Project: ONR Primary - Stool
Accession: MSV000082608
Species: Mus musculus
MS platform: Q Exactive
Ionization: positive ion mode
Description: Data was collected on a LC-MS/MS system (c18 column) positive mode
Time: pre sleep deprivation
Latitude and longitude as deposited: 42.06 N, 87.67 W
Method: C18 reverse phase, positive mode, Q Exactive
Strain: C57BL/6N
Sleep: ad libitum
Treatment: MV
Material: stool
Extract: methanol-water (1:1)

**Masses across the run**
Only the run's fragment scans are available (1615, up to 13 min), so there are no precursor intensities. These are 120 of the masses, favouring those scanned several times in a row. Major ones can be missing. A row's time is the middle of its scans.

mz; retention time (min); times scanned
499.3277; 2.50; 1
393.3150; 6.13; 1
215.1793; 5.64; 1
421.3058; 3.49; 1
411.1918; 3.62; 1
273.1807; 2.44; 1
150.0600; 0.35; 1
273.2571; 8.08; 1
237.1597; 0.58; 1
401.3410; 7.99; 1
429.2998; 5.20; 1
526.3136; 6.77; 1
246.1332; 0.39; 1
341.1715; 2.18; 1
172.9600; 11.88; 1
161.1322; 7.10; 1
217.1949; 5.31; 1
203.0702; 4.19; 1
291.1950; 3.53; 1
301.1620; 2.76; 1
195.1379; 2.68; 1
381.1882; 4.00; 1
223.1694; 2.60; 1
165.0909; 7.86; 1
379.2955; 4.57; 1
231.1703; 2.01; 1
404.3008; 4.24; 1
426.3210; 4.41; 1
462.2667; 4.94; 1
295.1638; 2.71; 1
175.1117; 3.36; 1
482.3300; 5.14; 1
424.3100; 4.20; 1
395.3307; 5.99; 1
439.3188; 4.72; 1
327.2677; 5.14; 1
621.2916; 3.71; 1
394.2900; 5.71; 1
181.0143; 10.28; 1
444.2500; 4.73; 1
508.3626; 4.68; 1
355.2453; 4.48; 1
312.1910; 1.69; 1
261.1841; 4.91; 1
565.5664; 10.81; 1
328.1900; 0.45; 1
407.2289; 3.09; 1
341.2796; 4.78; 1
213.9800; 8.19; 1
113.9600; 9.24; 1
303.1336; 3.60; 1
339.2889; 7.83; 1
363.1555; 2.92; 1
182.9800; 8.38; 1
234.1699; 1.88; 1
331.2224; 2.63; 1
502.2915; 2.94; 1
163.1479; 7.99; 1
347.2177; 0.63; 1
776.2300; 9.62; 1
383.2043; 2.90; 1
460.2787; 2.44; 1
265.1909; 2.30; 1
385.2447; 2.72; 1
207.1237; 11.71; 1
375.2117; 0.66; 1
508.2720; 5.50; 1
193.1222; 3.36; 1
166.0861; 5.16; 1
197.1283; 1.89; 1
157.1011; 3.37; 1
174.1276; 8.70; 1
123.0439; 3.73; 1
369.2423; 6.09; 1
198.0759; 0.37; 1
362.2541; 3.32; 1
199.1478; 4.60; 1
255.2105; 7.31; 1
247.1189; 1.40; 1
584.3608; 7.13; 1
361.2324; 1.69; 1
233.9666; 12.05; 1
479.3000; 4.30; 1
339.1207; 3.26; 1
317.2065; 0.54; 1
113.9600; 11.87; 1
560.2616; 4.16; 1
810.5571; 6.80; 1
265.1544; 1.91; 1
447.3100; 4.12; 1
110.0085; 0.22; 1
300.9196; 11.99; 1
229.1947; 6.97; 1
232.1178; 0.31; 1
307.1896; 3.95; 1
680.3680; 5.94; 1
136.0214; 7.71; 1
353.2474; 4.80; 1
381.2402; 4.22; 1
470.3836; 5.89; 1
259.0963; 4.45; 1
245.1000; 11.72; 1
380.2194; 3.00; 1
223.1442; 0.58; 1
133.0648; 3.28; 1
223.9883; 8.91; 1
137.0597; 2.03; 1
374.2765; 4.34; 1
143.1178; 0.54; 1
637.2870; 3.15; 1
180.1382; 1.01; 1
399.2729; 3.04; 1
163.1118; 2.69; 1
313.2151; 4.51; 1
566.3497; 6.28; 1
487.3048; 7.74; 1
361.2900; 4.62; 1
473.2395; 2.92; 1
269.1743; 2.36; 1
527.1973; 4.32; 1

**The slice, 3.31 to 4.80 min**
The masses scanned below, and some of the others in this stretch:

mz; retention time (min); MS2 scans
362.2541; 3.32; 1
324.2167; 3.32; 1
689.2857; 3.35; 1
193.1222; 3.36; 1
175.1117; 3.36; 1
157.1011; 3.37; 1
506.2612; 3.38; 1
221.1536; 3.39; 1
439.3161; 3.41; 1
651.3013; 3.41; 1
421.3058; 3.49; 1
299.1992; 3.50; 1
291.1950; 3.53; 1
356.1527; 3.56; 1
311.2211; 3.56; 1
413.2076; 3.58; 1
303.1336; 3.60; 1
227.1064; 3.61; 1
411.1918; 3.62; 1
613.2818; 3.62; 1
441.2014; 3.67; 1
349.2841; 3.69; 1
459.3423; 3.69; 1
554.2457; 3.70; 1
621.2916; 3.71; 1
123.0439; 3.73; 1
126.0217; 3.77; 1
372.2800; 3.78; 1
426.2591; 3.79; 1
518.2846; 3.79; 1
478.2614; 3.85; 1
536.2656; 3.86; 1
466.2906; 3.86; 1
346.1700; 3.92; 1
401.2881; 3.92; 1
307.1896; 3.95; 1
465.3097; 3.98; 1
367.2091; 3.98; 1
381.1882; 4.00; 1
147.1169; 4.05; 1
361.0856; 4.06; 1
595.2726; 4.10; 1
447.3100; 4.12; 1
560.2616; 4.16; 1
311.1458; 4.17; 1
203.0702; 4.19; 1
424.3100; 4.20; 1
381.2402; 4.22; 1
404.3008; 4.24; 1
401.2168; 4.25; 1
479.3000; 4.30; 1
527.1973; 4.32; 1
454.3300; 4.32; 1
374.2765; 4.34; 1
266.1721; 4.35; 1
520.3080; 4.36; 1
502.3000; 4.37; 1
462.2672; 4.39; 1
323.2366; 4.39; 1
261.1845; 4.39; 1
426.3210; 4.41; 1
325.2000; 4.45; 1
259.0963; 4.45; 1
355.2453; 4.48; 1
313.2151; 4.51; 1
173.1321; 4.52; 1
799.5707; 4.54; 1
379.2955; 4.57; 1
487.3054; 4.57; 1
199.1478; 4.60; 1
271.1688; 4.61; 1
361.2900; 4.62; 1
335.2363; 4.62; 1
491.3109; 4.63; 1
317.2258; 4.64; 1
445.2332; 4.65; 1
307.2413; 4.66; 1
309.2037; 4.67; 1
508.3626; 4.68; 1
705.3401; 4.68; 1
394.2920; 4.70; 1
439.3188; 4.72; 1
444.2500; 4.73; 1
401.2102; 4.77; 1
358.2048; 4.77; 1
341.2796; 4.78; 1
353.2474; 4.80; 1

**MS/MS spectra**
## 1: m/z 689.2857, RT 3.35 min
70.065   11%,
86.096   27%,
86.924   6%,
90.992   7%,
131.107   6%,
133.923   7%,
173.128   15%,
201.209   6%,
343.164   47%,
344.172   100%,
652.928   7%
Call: Small ions: 173.128 C8H17N2O2+, 131.107 C7H15O2+, 86.096 C5H12N+, 70.065 C4H8N+. Possible markers: 86.096 (leucine or isoleucine immonium).

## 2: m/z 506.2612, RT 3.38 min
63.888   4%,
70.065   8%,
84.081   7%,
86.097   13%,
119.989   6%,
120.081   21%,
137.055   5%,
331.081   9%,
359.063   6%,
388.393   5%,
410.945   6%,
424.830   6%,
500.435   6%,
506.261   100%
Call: [M+Na]+ of C27H37N3O5; best candidate, uncertain: CC(=O)NCCCCN(CCCNC(=O)CCc1ccc(O)cc1)C(=O)CCc1ccc(O)cc1. Another ion of the same compound would help confirm this. Confidence 0.58.
Peaks: 70.065 C4H8N+; 84.081 C5H10N+; 86.097 C5H12N+; 120.081 C8H10N+; 137.055 C3H9N2O4+; 506.261 C27H37N3NaO5+ precursor

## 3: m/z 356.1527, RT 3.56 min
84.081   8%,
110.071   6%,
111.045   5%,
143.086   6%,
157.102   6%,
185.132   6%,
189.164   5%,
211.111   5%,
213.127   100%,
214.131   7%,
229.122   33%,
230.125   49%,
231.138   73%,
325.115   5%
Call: Best ion formula, uncertain: C17H26NO5S+. A better scan would help confirm this. Confidence 0.69.
Peaks: 84.081 C5H10N+; 111.045 C6H7O2+; 143.086 C11H11+; 157.102 C12H13+ loss of C5H13NO5S; 185.132 C14H17+ loss of C3H9NO5S; 189.164 C14H21+ loss of C3H5NO5S; 211.111 C15H15O+; 213.127 C15H17O+; 229.122 C15H17O2+; 231.138 C15H19O2+ loss of C2H7NO3S

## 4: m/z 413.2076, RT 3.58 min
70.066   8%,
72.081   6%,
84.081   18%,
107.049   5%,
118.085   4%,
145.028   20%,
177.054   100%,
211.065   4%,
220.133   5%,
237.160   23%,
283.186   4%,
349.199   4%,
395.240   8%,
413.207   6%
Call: Likely formula C23H28N2O5 ([M+H]+, ion C23H29N2O5+). Confidence 0.90.
Structure candidates for C23H28N2O5 [M+H]+, most likely first: COc1cc(C=CC(=O)NCCCCNC(=O)CCc2ccc(O)cc2)ccc1O (in silico) 0.16; COc1cc(C=CC(=O)N(CCCCN)C(=O)CCc2ccc(O)cc2)ccc1O (in silico) 0.04; other 0.80
Peaks: 70.066 C4H8N+; 72.081 C4H10N+; 84.081 C5H10N+; 107.049 C7H7O+; 145.028 C9H5O2+; 177.054 C10H9O3+; 220.133 C13H18NO2+ loss of C10H11NO3; 237.160 C13H21N2O2+ loss of C10H8O3; 413.207 C23H29N2O5+ precursor

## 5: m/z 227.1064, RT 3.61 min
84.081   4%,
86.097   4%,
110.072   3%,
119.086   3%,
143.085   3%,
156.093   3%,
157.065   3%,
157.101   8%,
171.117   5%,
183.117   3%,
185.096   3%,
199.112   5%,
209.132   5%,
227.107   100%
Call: Precursor loses CO to 199.112, C2H2O to 185.096, CO2 to 183.117. Small ions: 171.117 C13H15+, 157.101 C12H13+, 143.085 C11H11+, 86.097 C5H12N+, 84.081 C5H10N+. Possible markers: 86.097 (leucine or isoleucine immonium), 84.081 (lysine or pipecolate immonium).

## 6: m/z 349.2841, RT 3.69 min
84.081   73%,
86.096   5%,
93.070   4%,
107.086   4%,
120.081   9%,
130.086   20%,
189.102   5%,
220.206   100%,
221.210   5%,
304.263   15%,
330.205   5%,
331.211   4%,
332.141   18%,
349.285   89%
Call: Precursor loses CH3NO to 304.263. Small ions: 130.086 C6H12NO2+, 120.081 C8H10N+, 86.096 C5H12N+, 84.081 C5H10N+. Possible markers: 84.081 (lysine or pipecolate immonium). Formula candidates: C21H37N2O2+ 0.49.

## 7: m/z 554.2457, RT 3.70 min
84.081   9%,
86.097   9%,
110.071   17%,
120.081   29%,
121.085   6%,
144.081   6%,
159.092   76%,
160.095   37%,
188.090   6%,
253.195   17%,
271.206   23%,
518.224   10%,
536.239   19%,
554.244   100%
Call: Precursor loses 2 H2O to 518.224. Small ions: 159.092 C10H11N2+, 144.081 C10H10N+, 120.081 C8H10N+, 110.071 C5H8N3+, 86.097 C5H12N+, 84.081 C5H10N+. Possible markers: 159.092 (tryptophan immonium), 120.081 (phenylalanine immonium), 110.071 (histidine immonium).

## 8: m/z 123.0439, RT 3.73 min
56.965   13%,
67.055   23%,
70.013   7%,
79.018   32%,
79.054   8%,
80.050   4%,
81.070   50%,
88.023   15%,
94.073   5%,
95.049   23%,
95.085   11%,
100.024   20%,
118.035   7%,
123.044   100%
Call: Likely formula C7H6O2 ([M+H]+, ion C7H7O2+).

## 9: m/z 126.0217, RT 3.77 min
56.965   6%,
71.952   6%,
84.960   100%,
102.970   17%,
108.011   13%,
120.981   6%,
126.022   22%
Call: Ion formula C2H8NO3S+; adduct and structure open. May be an in-source fragment. Some main peaks are unassigned, so the spectrum may be mixed.

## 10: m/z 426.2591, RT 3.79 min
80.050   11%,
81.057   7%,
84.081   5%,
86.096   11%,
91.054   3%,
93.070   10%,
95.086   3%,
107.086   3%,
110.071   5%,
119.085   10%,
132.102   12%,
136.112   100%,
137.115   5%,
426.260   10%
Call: Formula candidates: C21H36N3O6+ 0.52. The first would be C21H35N3O6 as [M+H]+. Assuming C21H36N3O6+: peaks explained: 136.112 C9H14N+, 132.102 C6H14NO2+, 119.085 C9H11+, 110.071 C5H8N3+, 93.070 C7H9+, 86.096 C5H12N+, 84.081 C5H10N+, 80.050 C5H6N+.

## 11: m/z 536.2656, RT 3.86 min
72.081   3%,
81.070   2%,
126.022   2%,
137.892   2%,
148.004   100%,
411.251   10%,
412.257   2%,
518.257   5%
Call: [M+Na]+ of C26H43NO7S; probably CC(CCC(=O)NCCS(=O)(=O)O)C1CCC2C3C(O)CC4CC(=O)CCC4(C)C3CC(O)C12C or a near isomer. Confidence 0.76.
Structure candidates for C26H43NO7S [M+Na]+, most likely first: CC(CCC(=O)NCCS(=O)(=O)O)C1CCC2C3C(O)CC4CC(=O)CCC4(C)C3CC(O)C12C 0.28; other 0.72
Peaks: 411.251 C24H36NaO4+ loss of C2H7NO3S

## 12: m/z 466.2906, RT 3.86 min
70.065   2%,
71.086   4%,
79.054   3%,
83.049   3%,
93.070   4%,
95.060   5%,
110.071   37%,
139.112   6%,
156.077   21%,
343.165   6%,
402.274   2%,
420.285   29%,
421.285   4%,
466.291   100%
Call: Best ion formula, uncertain: C24H40N3O6+. Confidence 0.64.
Peaks: 70.065 C4H8N+; 71.086 C5H11+; 79.054 C6H7+; 83.049 C5H7O+; 93.070 C7H9+; 95.060 C5H7N2+; 110.071 C5H8N3+; 139.112 C9H15O+; 156.077 C6H10N3O2+; 402.274 C23H36N3O3+ loss of CH2O2 + H2O; 420.285 C23H38N3O4+ loss of CH2O2; 466.291 C24H40N3O6+ precursor

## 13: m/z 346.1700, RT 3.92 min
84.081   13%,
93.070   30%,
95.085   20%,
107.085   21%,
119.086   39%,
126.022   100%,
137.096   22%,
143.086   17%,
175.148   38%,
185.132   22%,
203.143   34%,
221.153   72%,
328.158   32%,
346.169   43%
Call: Likely formula C16H27NO5S ([M+H]+, ion C16H28NO5S+). Confidence 0.70.
Peaks: 84.081 C5H10N+; 93.070 C7H9+; 95.085 C7H11+; 107.085 C8H11+; 119.086 C9H11+; 126.022 C2H8NO3S+; 137.096 C9H13O+; 143.086 C11H11+; 175.148 C13H19+ loss of C3H9NO5S; 185.132 C14H17+; 203.143 C14H19O+; 221.153 C14H21O2+ loss of C2H7NO3S; 328.158 C16H26NO4S+ loss of H2O; 346.169 C16H28NO5S+ precursor

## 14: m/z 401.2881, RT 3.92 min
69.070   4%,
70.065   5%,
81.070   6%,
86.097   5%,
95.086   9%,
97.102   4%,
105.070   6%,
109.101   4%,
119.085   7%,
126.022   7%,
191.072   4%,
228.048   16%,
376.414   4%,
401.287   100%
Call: Small ions: 119.085 C9H11+, 109.101 C8H13+, 105.070 C8H9+, 95.086 C7H11+, 86.097 C5H12N+, 81.070 C6H9+, 70.065 C4H8N+, 69.070 C5H9+. Possible markers: 86.097 (leucine or isoleucine immonium), 70.065 (proline immonium).

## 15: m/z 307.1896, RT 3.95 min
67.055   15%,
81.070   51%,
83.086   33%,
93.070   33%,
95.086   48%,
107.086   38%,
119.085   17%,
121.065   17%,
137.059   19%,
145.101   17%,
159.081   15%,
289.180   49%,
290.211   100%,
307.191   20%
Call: Precursor loses H2O to 289.180. Small ions: 145.101 C11H13+, 121.065 C8H9O+, 119.085 C9H11+, 107.086 C8H11+, 95.086 C7H11+, 93.070 C7H9+, 83.086 C6H11+, 81.070 C6H9+, 67.055 C5H7+.

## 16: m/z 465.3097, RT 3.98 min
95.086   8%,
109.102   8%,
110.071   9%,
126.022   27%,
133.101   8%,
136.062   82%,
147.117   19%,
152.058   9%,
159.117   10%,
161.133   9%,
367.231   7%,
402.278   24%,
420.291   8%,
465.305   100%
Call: Small ions: 161.133 C12H17+, 159.117 C12H15+, 147.117 C11H15+, 136.062 C5H6N5+, 133.101 C10H13+, 110.071 C5H8N3+, 109.102 C8H13+, 95.086 C7H11+. Possible markers: 136.062 (protonated adenine).

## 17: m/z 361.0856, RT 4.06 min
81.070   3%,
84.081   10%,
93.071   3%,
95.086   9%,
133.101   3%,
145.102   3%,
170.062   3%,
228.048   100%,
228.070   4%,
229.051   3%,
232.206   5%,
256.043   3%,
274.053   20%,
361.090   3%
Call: Small ions: 95.086 C7H11+, 84.081 C5H10N+. Formula candidates: C17H17N2O5S+ 0.12.

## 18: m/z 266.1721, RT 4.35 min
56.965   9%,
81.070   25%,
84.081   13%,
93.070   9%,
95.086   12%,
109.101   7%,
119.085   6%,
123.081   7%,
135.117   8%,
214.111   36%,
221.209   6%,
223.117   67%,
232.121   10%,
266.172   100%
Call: Small ions: 109.101 C8H13+, 95.086 C7H11+, 84.081 C5H10N+, 81.070 C6H9+. Possible markers: 84.081 (lysine or pipecolate immonium).

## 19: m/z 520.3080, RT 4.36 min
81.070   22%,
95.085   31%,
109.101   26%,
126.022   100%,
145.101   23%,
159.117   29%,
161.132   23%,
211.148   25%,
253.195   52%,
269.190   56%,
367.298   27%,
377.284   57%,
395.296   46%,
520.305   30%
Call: Likely formula C27H47NO5S ([M+Na]+, ion C27H47NNaO5S+). A better scan would help confirm this. Confidence 0.78.
Structure candidates for C27H47NO5S [M+Na]+, most likely first: CC(CCC(=O)NCCS(=O)(=O)O)C1CCC2C1(C)CCC1C3(C)CCCCC3CC(O)C12C 0.07; COC1CCC2(C)C(CCC3C2CCC2(C)C(C(C)CCC(=O)NCCS(=O)(=O)O)CCC32)C1 (in silico) 0.05; CC1CCC2(C)C(C1)CC(O)C1C2CCC2(C)C(C(C)CCC(=O)NCCS(=O)(=O)O)CCC12 0.04; CC(CCCC(=O)NCCS(=O)(=O)O)C1CCC2C3CCC4CC(O)CCC4(C)C3CCC12C (in silico) 0.03; CC(CCC(=O)NCCS(=O)(=O)O)C1CCC2C3CC(C)C4CC(O)CCC4(C)C3CCC12C 0.03; other 0.78
Peaks: 81.070 C6H9+; 95.085 C7H11+; 109.101 C8H13+; 126.022 C2H8NO3S+; 145.101 C11H13+; 159.117 C12H15+; 161.132 C12H17+; 367.298 C24H40NaO+ loss of C3H7NO4S; 377.284 C22H42NaOS+ loss of C5H5NO4; 395.296 C22H44NaO2S+ loss of C5H3NO3; 520.305 C27H47NNaO5S+ precursor

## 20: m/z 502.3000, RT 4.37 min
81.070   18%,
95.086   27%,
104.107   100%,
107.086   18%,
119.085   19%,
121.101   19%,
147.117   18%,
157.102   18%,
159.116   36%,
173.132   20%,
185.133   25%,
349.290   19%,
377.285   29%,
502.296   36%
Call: Best ion formula, uncertain: C25H44NO9+. Confidence 0.52.
Peaks: 81.070 C6H9+; 95.086 C7H11+; 104.107 C5H14NO+; 107.086 C8H11+; 119.085 C9H11+; 121.101 C9H13+; 147.117 C11H15+; 157.102 C12H13+; 159.116 C12H15+; 173.132 C13H17+; 185.133 C14H17+; 502.296 C25H44NO9+ precursor

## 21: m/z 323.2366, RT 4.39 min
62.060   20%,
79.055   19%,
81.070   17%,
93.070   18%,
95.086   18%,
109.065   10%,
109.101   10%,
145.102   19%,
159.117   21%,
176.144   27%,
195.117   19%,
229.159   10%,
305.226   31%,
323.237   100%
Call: Best ion formula, uncertain: C23H31O+. Confidence 0.66.
Peaks: 79.055 C6H7+; 81.070 C6H9+; 93.070 C7H9+; 95.086 C7H11+; 109.065 C7H9O+; 109.101 C8H13+; 145.102 C11H13+ loss of C12H18O; 159.117 C12H15+ loss of C11H16O; 195.117 C15H15+ loss of C8H16O; 229.159 C16H21O+ loss of C7H10; 305.226 C23H29+ loss of H2O; 323.237 C23H31O+ precursor

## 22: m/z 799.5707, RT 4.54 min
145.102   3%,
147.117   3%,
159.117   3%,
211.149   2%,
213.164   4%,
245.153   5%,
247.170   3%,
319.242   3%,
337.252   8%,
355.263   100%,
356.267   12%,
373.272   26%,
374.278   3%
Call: Best ion formula, uncertain: C48H79O9+. Another ion of the same compound would help confirm this. Confidence 0.73.
Peaks: 245.153 C16H21O2+; 337.252 C24H33O+; 355.263 C24H35O2+; 373.272 C24H37O3+

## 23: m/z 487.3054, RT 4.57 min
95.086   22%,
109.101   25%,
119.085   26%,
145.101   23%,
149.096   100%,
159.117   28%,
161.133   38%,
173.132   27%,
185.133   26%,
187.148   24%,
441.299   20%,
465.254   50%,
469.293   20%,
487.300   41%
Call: Ion formula C29H43O6+; adduct and structure open. A better scan would help confirm this. Confidence 0.97.
Peaks: 95.086 C7H11+; 109.101 C8H13+; 119.085 C9H11+; 145.101 C11H13+; 149.096 C10H13O+; 159.117 C12H15+; 161.133 C12H17+; 173.132 C13H17+; 185.133 C14H17+; 187.148 C14H19+; 441.299 C28H41O4+ loss of CH2O2; 469.293 C29H41O5+ loss of H2O; 487.300 C29H43O6+ precursor

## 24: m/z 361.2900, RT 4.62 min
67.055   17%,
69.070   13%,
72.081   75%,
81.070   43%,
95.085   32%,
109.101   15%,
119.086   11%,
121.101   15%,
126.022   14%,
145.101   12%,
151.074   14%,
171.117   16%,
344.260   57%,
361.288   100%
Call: Small ions: 171.117 C13H15+, 145.101 C11H13+, 121.101 C9H13+, 119.086 C9H11+, 109.101 C8H13+, 95.085 C7H11+, 81.070 C6H9+, 72.081 C4H10N+, 69.070 C5H9+, 67.055 C5H7+.

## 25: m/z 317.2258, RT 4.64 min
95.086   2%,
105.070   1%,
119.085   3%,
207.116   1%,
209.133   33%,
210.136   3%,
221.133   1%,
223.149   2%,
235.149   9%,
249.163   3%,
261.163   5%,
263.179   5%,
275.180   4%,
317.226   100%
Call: Best ion formula, uncertain: C24H29+. Confidence 0.52.
Peaks: 95.086 C7H11+; 105.070 C8H9+; 119.085 C9H11+ loss of C15H18; 209.133 C16H17+ loss of C8H12; 221.133 C17H17+ loss of C7H12; 223.149 C17H19+ loss of C7H10; 235.149 C18H19+ loss of C6H10; 249.163 C19H21+ loss of C5H8; 261.163 C20H21+ loss of C4H8; 263.179 C20H23+ loss of C4H6; 275.180 C21H23+ loss of C3H6; 317.226 C24H29+ precursor

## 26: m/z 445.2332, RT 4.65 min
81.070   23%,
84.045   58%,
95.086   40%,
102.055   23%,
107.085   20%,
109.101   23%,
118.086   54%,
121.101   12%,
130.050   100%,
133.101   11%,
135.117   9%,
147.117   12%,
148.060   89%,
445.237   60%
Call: Formula candidates: C24H33N2O6+ 0.51. Assuming C24H33N2O6+: assigned product ions: 148.060 C5H10NO4+, 147.117 C11H15+, 135.117 C10H15+, 133.101 C10H13+, 130.050 C5H8NO3+, 121.101 C9H13+, 118.086 C5H12NO2+, 109.101 C8H13+, 107.085 C8H11+, 102.055 C4H8NO2+, 95.086 C7H11+, 84.045 C4H6NO+, 81.070 C6H9+.

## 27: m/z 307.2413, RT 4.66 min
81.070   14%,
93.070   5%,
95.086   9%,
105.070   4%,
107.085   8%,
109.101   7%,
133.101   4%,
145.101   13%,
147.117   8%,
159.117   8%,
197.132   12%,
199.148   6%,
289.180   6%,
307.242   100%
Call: Best ion formula, uncertain: C23H31+. Another ion of the same compound would help confirm this. Confidence 0.70.
Peaks: 81.070 C6H9+; 93.070 C7H9+; 95.086 C7H11+; 105.070 C8H9+; 107.085 C8H11+; 109.101 C8H13+ loss of C15H18; 133.101 C10H13+ loss of C13H18; 145.101 C11H13+ loss of C12H18; 147.117 C11H15+ loss of C12H16; 159.117 C12H15+ loss of C11H16; 197.132 C15H17+ loss of C8H14; 199.148 C15H19+ loss of C8H12; 307.242 C23H31+ precursor

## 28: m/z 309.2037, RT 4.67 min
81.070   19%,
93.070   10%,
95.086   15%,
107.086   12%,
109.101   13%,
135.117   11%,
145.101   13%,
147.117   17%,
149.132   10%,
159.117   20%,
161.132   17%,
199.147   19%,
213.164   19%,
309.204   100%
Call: Best ion formula, uncertain: C16H30NaO4+. Confidence 0.76.
Peaks: 81.070 C6H9+; 93.070 C7H9+; 95.086 C7H11+; 107.086 C8H11+; 109.101 C8H13+; 135.117 C10H15+; 145.101 C11H13+; 147.117 C11H15+; 149.132 C11H17+; 159.117 C12H15+; 161.132 C12H17+; 199.147 C15H19+; 213.164 C16H21+; 309.204 C16H30NaO4+ precursor

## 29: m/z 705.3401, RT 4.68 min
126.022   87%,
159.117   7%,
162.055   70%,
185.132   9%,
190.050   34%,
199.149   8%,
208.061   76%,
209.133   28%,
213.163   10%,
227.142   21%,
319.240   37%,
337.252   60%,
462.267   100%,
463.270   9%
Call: Small ions: 159.117 C12H15+. Formula candidates: C36H53N2O10S+ 0.22.

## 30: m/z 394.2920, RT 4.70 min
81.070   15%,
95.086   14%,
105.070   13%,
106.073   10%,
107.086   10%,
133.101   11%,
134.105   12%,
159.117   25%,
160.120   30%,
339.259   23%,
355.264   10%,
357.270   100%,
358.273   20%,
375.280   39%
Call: Small ions: 159.117 C12H15+, 133.101 C10H13+, 107.086 C8H11+, 105.070 C8H9+, 95.086 C7H11+, 81.070 C6H9+.

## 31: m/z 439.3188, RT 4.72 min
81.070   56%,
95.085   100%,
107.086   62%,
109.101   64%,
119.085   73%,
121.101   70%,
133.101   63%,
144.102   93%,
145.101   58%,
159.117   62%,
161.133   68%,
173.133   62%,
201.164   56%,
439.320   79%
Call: Small ions: 173.133 C13H17+, 161.133 C12H17+, 159.117 C12H15+, 145.101 C11H13+, 144.102 C7H14NO2+, 133.101 C10H13+, 121.101 C9H13+, 119.085 C9H11+, 109.101 C8H13+, 107.086 C8H11+, 95.085 C7H11+, 81.070 C6H9+.

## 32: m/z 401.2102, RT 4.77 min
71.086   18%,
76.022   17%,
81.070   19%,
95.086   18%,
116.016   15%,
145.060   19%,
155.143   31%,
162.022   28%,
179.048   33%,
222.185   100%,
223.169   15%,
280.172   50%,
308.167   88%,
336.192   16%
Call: Likely formula C19H32N2O5S ([M+H]+, ion C19H33N2O5S+). Confidence 0.79.
Peaks: 71.086 C5H11+; 76.022 C2H6NS+; 81.070 C6H9+; 95.086 C7H11+; 116.016 C4H6NOS+; 145.060 C5H9N2O3+; 155.143 C10H19O+; 162.022 C5H8NO3S+; 222.185 C14H24NO+ loss of C5H9NO4S; 223.169 C14H23O2+ loss of C5H10N2O3S; 280.172 C16H26NOS+ loss of C3H7NO4; 308.167 C17H26NO2S+ loss of C2H7NO3; 336.192 C19H28O5+•

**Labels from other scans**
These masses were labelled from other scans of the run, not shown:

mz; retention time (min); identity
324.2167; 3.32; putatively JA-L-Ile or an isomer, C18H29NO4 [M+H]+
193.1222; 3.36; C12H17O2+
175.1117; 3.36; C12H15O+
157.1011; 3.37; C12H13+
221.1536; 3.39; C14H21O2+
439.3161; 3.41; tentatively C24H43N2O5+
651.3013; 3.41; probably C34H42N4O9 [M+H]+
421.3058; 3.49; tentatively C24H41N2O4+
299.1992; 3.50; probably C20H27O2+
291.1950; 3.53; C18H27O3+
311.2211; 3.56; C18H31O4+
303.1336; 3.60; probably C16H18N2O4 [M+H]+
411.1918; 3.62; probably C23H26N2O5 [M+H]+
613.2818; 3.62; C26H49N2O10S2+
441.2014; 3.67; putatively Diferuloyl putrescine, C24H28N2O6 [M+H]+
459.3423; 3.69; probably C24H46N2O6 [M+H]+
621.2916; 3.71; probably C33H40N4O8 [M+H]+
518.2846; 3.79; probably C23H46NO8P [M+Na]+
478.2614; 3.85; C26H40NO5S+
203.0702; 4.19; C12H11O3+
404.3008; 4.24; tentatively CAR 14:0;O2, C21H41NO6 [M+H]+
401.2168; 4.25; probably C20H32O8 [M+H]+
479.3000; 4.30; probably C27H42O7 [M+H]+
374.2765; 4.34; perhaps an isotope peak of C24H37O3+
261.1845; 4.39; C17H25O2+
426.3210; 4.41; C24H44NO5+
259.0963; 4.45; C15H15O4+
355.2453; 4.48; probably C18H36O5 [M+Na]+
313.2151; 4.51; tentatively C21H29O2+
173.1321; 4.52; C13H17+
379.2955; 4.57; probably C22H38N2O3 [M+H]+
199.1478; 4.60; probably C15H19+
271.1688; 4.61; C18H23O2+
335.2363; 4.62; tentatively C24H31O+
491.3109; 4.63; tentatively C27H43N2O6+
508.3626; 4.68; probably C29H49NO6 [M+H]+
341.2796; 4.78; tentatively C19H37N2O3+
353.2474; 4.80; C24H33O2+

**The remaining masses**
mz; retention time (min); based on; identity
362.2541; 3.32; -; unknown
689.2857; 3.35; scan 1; unknown
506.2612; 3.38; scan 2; tentatively CC(=O)NCCCCN(CCCNC(=O)CCc1ccc(O)cc1)C(=O)CCc1ccc(O)cc1, C27H37N3O5 [M+Na]+
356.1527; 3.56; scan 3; tentatively C17H26NO5S+
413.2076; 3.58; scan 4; probably C23H28N2O5 [M+H]+
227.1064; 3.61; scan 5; unknown
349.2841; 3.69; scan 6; unknown
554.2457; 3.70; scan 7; unknown
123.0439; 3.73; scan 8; probably C7H6O2 [M+H]+
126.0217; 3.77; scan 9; probably C2H8NO3S+ (the spectrum may be mixed)
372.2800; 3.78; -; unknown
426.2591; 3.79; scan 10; unknown
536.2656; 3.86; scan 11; likely CC(CCC(=O)NCCS(=O)(=O)O)C1CCC2C3C(O)CC4CC(=O)CCC4(C)C3CC(O)C12C or an isomer, C26H43NO7S [M+Na]+
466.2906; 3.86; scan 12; tentatively C24H40N3O6+
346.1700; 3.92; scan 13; probably C16H27NO5S [M+H]+
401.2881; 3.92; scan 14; unknown
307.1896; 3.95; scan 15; unknown
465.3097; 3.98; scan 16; unknown
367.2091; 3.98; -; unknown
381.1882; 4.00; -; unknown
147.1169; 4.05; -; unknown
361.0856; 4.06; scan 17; unknown
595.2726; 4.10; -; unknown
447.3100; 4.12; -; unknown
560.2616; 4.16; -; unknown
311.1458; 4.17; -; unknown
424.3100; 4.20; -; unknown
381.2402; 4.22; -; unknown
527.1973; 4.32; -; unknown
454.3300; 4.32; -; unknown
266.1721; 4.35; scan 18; unknown
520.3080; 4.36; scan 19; probably C27H47NO5S [M+Na]+
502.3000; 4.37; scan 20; tentatively C25H44NO9+
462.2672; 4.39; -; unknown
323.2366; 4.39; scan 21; tentatively C23H31O+
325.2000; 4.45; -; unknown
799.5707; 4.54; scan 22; tentatively C48H79O9+
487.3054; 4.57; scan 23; probably C29H43O6+
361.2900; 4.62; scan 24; unknown
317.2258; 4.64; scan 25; tentatively C24H29+
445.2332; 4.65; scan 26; unknown
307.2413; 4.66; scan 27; tentatively C23H31+
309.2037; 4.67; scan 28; tentatively C16H30NaO4+
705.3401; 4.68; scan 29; unknown
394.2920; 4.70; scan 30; unknown
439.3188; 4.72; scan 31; unknown
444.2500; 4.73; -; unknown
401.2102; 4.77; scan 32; probably C19H32N2O5S [M+H]+
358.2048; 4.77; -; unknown